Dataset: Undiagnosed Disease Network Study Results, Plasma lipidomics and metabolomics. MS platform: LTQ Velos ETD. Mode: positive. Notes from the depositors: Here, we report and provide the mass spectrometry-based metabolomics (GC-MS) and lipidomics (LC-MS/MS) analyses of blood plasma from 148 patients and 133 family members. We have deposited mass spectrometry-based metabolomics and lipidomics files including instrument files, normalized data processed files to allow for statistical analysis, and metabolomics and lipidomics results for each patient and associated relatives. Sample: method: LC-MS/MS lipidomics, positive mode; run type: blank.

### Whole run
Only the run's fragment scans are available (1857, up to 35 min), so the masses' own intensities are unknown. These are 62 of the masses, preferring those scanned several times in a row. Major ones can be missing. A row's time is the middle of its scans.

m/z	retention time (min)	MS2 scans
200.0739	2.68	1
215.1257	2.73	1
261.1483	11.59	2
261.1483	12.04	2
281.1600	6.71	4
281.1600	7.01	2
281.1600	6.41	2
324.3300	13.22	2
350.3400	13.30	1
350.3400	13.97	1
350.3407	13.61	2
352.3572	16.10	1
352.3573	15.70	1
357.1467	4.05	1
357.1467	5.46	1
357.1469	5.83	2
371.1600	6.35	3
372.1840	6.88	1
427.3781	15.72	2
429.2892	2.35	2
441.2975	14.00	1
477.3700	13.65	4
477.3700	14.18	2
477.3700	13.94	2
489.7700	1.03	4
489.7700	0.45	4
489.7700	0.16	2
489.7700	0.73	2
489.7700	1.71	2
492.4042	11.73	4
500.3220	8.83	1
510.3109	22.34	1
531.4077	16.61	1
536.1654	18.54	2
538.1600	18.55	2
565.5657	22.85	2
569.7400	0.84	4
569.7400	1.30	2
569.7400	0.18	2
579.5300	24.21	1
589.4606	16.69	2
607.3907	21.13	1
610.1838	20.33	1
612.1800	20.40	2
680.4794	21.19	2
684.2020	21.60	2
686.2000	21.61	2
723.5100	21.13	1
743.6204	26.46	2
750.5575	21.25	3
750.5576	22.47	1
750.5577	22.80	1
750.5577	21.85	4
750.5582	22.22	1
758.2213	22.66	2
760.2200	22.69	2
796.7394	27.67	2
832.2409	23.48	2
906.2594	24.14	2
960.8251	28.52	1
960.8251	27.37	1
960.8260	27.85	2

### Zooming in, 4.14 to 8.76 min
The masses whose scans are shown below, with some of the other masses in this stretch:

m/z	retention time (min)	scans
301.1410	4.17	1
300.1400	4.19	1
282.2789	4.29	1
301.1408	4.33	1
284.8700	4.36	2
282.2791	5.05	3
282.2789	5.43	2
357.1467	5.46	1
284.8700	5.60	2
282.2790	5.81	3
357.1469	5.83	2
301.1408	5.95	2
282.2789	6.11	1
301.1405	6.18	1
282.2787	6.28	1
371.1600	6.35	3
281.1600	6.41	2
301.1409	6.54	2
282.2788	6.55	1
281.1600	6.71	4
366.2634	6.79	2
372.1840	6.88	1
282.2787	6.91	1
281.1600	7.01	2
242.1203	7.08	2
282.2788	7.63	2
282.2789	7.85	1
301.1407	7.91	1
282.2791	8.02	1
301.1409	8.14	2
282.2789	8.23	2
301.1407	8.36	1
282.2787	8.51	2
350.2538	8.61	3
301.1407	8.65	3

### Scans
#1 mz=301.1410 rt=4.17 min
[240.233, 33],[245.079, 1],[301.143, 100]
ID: Ion formula C16H22NaO4+; adduct and structure open. Another ion of the same compound would help confirm this.

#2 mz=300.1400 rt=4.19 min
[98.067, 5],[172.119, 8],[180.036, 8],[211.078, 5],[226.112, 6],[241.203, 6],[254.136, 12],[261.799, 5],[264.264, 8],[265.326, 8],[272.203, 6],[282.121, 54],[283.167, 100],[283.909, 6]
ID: Mass differences fit CH2O2 to 254.136. Low-mass fragments fit 172.119 C6H14N5O+. No confident formula. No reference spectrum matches.

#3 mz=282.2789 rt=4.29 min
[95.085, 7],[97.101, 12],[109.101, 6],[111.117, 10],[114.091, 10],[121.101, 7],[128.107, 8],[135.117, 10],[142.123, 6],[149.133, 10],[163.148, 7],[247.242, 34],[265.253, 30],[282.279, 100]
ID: Tentatively the lipid FA 18:1 amide (C18H35NO, [M+H]+).
Peak assignments: 95.085 C7H11+ | 97.101 C7H13+ | 109.101 C8H13+ | 111.117 C8H15+ | 114.091 C6H12NO+ | 121.101 C9H13+ | 128.107 C7H14NO+ | 135.117 C10H15+ | 142.123 C8H16NO+ | 149.133 C11H17+ | 247.242 C18H31+ | 265.253 C18H33O+ | 282.279 C18H36NO+ (precursor)

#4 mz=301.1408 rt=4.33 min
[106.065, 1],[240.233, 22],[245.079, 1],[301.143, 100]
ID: Best ion formula, uncertain: C16H22NaO4+.

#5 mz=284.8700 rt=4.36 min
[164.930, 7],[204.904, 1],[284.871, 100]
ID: Reads as inorganic or metal-containing ion.

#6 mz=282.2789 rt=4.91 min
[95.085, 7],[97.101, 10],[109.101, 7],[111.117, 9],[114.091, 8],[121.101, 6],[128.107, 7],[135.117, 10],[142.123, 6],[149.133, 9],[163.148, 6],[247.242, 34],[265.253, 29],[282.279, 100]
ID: Tentatively the lipid FA 18:1 amide (C18H35NO, [M+H]+).
Peak assignments: 95.085 C7H11+ | 97.101 C7H13+ | 109.101 C8H13+ | 111.117 C8H15+ | 114.091 C6H12NO+ | 121.101 C9H13+ | 128.107 C7H14NO+ | 135.117 C10H15+ | 142.123 C8H16NO+ | 149.133 C11H17+ | 247.242 C18H31+ | 265.253 C18H33O+ | 282.279 C18H36NO+ (precursor)

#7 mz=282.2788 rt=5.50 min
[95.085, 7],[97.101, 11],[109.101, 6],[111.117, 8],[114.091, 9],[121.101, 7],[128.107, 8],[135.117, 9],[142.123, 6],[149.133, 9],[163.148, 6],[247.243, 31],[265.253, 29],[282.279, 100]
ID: Tentatively the lipid FA 18:1 amide (C18H35NO, [M+H]+).
Peak assignments: 95.085 C7H11+ | 97.101 C7H13+ | 109.101 C8H13+ | 111.117 C8H15+ | 114.091 C6H12NO+ | 121.101 C9H13+ | 128.107 C7H14NO+ | 135.117 C10H15+ | 142.123 C8H16NO+ | 149.133 C11H17+ | 247.243 C18H31+ | 265.253 C18H33O+ | 282.279 C18H36NO+ (precursor)

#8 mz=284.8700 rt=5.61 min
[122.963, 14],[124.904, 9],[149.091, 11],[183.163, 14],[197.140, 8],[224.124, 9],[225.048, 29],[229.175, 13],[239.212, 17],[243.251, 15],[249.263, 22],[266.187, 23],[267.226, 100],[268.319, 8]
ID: Reads as inorganic or metal-containing ion. A better scan would help confirm this.

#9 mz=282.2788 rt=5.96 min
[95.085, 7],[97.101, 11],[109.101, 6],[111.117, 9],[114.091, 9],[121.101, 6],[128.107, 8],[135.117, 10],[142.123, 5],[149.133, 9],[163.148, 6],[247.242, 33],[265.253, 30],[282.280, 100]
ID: Tentatively the lipid FA 18:1 amide (C18H35NO, [M+H]+).
Peak assignments: 95.085 C7H11+ | 97.101 C7H13+ | 109.101 C8H13+ | 111.117 C8H15+ | 114.091 C6H12NO+ | 121.101 C9H13+ | 128.107 C7H14NO+ | 135.117 C10H15+ | 142.123 C8H16NO+ | 149.133 C11H17+ | 247.242 C18H31+ | 265.253 C18H33O+ | 282.280 C18H36NO+ (precursor)

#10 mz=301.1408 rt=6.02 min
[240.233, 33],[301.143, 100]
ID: Best ion formula, uncertain: C16H22NaO4+.

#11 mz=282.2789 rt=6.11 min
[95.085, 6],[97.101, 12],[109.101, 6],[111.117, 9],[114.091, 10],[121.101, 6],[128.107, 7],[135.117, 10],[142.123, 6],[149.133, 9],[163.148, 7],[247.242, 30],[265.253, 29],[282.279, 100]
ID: Tentatively the lipid FA 18:1 amide (C18H35NO, [M+H]+).
Peak assignments: 95.085 C7H11+ | 97.101 C7H13+ | 109.101 C8H13+ | 111.117 C8H15+ | 114.091 C6H12NO+ | 121.101 C9H13+ | 128.107 C7H14NO+ | 135.117 C10H15+ | 142.123 C8H16NO+ | 149.133 C11H17+ | 247.242 C18H31+ | 265.253 C18H33O+ | 282.279 C18H36NO+ (precursor)

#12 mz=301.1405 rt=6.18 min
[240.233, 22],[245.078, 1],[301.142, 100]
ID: Ion formula C16H22NaO4+; adduct and structure open. Another ion of the same compound would help confirm this.

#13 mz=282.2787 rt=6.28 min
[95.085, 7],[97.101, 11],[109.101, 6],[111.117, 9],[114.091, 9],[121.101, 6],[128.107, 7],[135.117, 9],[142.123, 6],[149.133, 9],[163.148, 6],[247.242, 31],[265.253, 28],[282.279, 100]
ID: Tentatively the lipid FA 18:1 amide (C18H35NO, [M+H]+).
Peak assignments: 95.085 C7H11+ | 97.101 C7H13+ | 109.101 C8H13+ | 111.117 C8H15+ | 114.091 C6H12NO+ | 121.101 C9H13+ | 128.107 C7H14NO+ | 135.117 C10H15+ | 142.123 C8H16NO+ | 149.133 C11H17+ | 247.242 C18H31+ | 265.253 C18H33O+ | 282.279 C18H36NO+ (precursor)

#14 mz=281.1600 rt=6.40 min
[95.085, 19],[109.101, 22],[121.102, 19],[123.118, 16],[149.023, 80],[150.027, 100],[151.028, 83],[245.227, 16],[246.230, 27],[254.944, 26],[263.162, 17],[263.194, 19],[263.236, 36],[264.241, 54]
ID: No confident formula. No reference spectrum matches.

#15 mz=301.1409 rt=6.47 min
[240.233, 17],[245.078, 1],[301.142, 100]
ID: Ion formula C16H22NaO4+; adduct and structure open. Another ion of the same compound would help confirm this.

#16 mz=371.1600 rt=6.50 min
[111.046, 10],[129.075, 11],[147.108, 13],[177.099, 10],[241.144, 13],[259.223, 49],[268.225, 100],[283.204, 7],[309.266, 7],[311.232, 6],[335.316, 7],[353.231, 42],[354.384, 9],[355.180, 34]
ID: No confident formula. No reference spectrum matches.

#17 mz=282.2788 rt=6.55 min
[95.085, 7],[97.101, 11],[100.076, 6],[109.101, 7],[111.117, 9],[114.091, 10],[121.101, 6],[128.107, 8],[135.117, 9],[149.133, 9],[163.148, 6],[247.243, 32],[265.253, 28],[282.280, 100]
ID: Tentatively the lipid FA 18:1 amide (C18H35NO, [M+H]+).
Peak assignments: 95.085 C7H11+ | 97.101 C7H13+ | 100.076 C5H10NO+ | 109.101 C8H13+ | 111.117 C8H15+ | 114.091 C6H12NO+ | 121.101 C9H13+ | 128.107 C7H14NO+ | 135.117 C10H15+ | 149.133 C11H17+ | 247.243 C18H31+ | 265.253 C18H33O+ | 282.280 C18H36NO+ (precursor)

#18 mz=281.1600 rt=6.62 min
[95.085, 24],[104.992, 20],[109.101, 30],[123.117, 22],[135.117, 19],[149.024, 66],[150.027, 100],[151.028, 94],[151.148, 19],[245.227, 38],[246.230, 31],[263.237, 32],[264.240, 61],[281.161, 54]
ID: No confident formula. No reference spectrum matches.

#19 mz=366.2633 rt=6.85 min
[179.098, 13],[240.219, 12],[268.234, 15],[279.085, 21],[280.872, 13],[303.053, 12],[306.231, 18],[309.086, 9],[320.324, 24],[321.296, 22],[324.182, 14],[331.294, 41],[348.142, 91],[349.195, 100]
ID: Best ion formula, uncertain: C21H36NO4+. A better scan would help confirm this. Much of the strong signal is not assigned to this ion.

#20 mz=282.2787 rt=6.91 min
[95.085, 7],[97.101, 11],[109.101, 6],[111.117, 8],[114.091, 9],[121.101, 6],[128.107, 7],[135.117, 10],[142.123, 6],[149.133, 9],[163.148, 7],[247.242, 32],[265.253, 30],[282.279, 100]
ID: Tentatively the lipid FA 18:1 amide (C18H35NO, [M+H]+).
Peak assignments: 95.085 C7H11+ | 97.101 C7H13+ | 109.101 C8H13+ | 111.117 C8H15+ | 114.091 C6H12NO+ | 121.101 C9H13+ | 128.107 C7H14NO+ | 135.117 C10H15+ | 142.123 C8H16NO+ | 149.133 C11H17+ | 247.242 C18H31+ | 265.253 C18H33O+ | 282.279 C18H36NO+ (precursor)

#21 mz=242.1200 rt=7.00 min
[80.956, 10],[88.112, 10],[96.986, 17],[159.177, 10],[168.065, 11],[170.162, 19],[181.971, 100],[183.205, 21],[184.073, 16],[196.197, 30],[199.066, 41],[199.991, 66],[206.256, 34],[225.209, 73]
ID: Low-mass fragments fit 88.112 C5H14N+. No confident formula. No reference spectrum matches.

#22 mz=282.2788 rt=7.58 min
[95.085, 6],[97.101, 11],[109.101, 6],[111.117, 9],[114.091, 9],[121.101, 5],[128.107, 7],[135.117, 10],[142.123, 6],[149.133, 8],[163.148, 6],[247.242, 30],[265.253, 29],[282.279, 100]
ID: Tentatively the lipid FA 18:1 amide (C18H35NO, [M+H]+).
Peak assignments: 95.085 C7H11+ | 97.101 C7H13+ | 109.101 C8H13+ | 111.117 C8H15+ | 114.091 C6H12NO+ | 121.101 C9H13+ | 128.107 C7H14NO+ | 135.117 C10H15+ | 142.123 C8H16NO+ | 149.133 C11H17+ | 247.242 C18H31+ | 265.253 C18H33O+ | 282.279 C18H36NO+ (precursor)

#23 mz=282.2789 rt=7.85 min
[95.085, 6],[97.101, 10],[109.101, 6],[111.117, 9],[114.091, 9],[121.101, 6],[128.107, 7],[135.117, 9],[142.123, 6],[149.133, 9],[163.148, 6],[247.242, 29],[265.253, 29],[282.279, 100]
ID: Tentatively the lipid FA 18:1 amide (C18H35NO, [M+H]+).
Peak assignments: 95.085 C7H11+ | 97.101 C7H13+ | 109.101 C8H13+ | 111.117 C8H15+ | 114.091 C6H12NO+ | 121.101 C9H13+ | 128.107 C7H14NO+ | 135.117 C10H15+ | 142.123 C8H16NO+ | 149.133 C11H17+ | 247.242 C18H31+ | 265.253 C18H33O+ | 282.279 C18H36NO+ (precursor)

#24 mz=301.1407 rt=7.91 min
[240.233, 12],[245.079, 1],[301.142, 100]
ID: Ion formula C16H22NaO4+; adduct and structure open. Another ion of the same compound would help confirm this.

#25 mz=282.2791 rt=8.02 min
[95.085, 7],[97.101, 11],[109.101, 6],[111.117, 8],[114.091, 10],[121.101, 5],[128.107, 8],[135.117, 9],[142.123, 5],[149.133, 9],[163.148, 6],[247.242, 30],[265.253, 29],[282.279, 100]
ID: Tentatively the lipid FA 18:1 amide (C18H35NO, [M+H]+).
Peak assignments: 95.085 C7H11+ | 97.101 C7H13+ | 109.101 C8H13+ | 111.117 C8H15+ | 114.091 C6H12NO+ | 121.101 C9H13+ | 128.107 C7H14NO+ | 135.117 C10H15+ | 142.123 C8H16NO+ | 149.133 C11H17+ | 247.242 C18H31+ | 265.253 C18H33O+ | 282.279 C18H36NO+ (precursor)

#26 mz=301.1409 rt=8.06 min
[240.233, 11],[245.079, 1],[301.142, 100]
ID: Ion formula C16H22NaO4+; adduct and structure open. Another ion of the same compound would help confirm this.

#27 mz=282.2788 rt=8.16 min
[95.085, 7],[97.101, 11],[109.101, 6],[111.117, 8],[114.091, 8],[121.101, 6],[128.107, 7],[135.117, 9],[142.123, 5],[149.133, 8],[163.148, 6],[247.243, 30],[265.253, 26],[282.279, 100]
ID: Tentatively the lipid FA 18:1 amide (C18H35NO, [M+H]+).
Peak assignments: 95.085 C7H11+ | 97.101 C7H13+ | 109.101 C8H13+ | 111.117 C8H15+ | 114.091 C6H12NO+ | 121.101 C9H13+ | 128.107 C7H14NO+ | 135.117 C10H15+ | 142.123 C8H16NO+ | 149.133 C11H17+ | 247.243 C18H31+ | 265.253 C18H33O+ | 282.279 C18H36NO+ (precursor)

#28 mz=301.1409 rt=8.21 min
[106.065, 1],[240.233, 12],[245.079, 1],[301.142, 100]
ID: Best ion formula, uncertain: C16H22NaO4+.

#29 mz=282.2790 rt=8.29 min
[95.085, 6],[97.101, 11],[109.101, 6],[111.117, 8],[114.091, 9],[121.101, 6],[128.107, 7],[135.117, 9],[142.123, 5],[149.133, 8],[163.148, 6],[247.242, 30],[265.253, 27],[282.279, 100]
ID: Tentatively the lipid FA 18:1 amide (C18H35NO, [M+H]+).
Peak assignments: 95.085 C7H11+ | 97.101 C7H13+ | 109.101 C8H13+ | 111.117 C8H15+ | 114.091 C6H12NO+ | 121.101 C9H13+ | 128.107 C7H14NO+ | 135.117 C10H15+ | 142.123 C8H16NO+ | 149.133 C11H17+ | 247.242 C18H31+ | 265.253 C18H33O+ | 282.279 C18H36NO+ (precursor)

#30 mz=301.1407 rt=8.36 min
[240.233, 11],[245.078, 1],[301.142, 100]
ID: Ion formula C16H22NaO4+; adduct and structure open. Another ion of the same compound would help confirm this.

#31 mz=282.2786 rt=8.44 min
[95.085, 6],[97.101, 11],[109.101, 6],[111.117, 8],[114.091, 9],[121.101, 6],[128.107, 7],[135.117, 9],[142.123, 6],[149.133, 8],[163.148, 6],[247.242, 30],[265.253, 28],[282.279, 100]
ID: Tentatively the lipid FA 18:1 amide (C18H35NO, [M+H]+).
Peak assignments: 95.085 C7H11+ | 97.101 C7H13+ | 109.101 C8H13+ | 111.117 C8H15+ | 114.091 C6H12NO+ | 121.101 C9H13+ | 128.107 C7H14NO+ | 135.117 C10H15+ | 142.123 C8H16NO+ | 149.133 C11H17+ | 247.242 C18H31+ | 265.253 C18H33O+ | 282.279 C18H36NO+ (precursor)

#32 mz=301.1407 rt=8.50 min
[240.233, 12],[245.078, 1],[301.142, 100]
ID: Ion formula C16H22NaO4+; adduct and structure open. Another ion of the same compound would help confirm this.

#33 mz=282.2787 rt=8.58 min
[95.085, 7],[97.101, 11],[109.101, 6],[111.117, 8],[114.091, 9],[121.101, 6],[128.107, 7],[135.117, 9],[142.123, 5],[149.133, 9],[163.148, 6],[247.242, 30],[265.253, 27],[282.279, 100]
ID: Tentatively the lipid FA 18:1 amide (C18H35NO, [M+H]+).
Peak assignments: 95.085 C7H11+ | 97.101 C7H13+ | 109.101 C8H13+ | 111.117 C8H15+ | 114.091 C6H12NO+ | 121.101 C9H13+ | 128.107 C7H14NO+ | 135.117 C10H15+ | 142.123 C8H16NO+ | 149.133 C11H17+ | 247.242 C18H31+ | 265.253 C18H33O+ | 282.279 C18H36NO+ (precursor)

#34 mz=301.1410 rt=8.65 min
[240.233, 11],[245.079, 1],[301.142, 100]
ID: Ion formula C16H22NaO4+; adduct and structure open. Another ion of the same compound would help confirm this.

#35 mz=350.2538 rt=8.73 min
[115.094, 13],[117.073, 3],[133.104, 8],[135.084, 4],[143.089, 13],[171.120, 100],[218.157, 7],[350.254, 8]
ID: Ranked ion formulas (unconfirmed): C18H40NOS2+, score 0.31. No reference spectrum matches.

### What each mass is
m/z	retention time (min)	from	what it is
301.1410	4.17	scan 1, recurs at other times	probably C16H22NaO4+ (perhaps background, or a peak's tail)
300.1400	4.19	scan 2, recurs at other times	unknown (perhaps background, or a peak's tail)
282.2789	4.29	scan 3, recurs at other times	tentatively FA 18:1 amide, C18H35NO [M+H]+, usually a lab contaminant (perhaps background, or a peak's tail)
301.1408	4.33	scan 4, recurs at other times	tentatively C16H22NaO4+ (perhaps background, or a peak's tail)
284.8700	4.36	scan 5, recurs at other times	probably an inorganic or metal-containing ion (perhaps background, or a peak's tail)
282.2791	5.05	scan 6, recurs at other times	tentatively FA 18:1 amide, C18H35NO [M+H]+, usually a lab contaminant (perhaps background, or a peak's tail)
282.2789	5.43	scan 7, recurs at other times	tentatively FA 18:1 amide, C18H35NO [M+H]+, usually a lab contaminant (perhaps background, or a peak's tail)
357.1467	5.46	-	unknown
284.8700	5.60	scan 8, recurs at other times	probably an inorganic or metal-containing ion (perhaps background, or a peak's tail)
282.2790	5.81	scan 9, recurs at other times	tentatively FA 18:1 amide, C18H35NO [M+H]+, usually a lab contaminant (perhaps background, or a peak's tail)
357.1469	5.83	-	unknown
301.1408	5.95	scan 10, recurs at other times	tentatively C16H22NaO4+ (perhaps background, or a peak's tail)
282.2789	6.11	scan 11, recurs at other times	tentatively FA 18:1 amide, C18H35NO [M+H]+, usually a lab contaminant (perhaps background, or a peak's tail)
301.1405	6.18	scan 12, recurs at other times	probably C16H22NaO4+ (perhaps background, or a peak's tail)
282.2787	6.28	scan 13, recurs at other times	tentatively FA 18:1 amide, C18H35NO [M+H]+, usually a lab contaminant (perhaps background, or a peak's tail)
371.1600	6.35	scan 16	unknown
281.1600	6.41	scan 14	unknown
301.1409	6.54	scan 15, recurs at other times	probably C16H22NaO4+ (perhaps background, or a peak's tail)
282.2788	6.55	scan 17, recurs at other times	tentatively FA 18:1 amide, C18H35NO [M+H]+, usually a lab contaminant (perhaps background, or a peak's tail)
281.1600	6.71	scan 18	unknown
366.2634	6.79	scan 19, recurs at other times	tentatively C21H36NO4+ (the spectrum may be mixed) (perhaps background, or a peak's tail)
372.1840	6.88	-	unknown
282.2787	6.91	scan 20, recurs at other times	tentatively FA 18:1 amide, C18H35NO [M+H]+, usually a lab contaminant (perhaps background, or a peak's tail)
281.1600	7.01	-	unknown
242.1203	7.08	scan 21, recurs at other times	unknown (perhaps background, or a peak's tail)
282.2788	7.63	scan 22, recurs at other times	tentatively FA 18:1 amide, C18H35NO [M+H]+, usually a lab contaminant (perhaps background, or a peak's tail)
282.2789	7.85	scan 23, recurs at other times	tentatively FA 18:1 amide, C18H35NO [M+H]+, usually a lab contaminant (perhaps background, or a peak's tail)
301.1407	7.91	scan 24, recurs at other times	probably C16H22NaO4+ (perhaps background, or a peak's tail)
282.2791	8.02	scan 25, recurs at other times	tentatively FA 18:1 amide, C18H35NO [M+H]+, usually a lab contaminant (perhaps background, or a peak's tail)
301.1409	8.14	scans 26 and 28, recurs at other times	probably C16H22NaO4+ (perhaps background, or a peak's tail)
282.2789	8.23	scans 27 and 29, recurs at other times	tentatively FA 18:1 amide, C18H35NO [M+H]+, usually a lab contaminant (perhaps background, or a peak's tail)
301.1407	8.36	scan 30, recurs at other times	probably C16H22NaO4+ (perhaps background, or a peak's tail)
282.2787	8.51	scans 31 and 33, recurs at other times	tentatively FA 18:1 amide, C18H35NO [M+H]+, usually a lab contaminant (perhaps background, or a peak's tail)
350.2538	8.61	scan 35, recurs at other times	unknown (perhaps background, or a peak's tail)
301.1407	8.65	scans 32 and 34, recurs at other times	probably C16H22NaO4+ (perhaps background, or a peak's tail)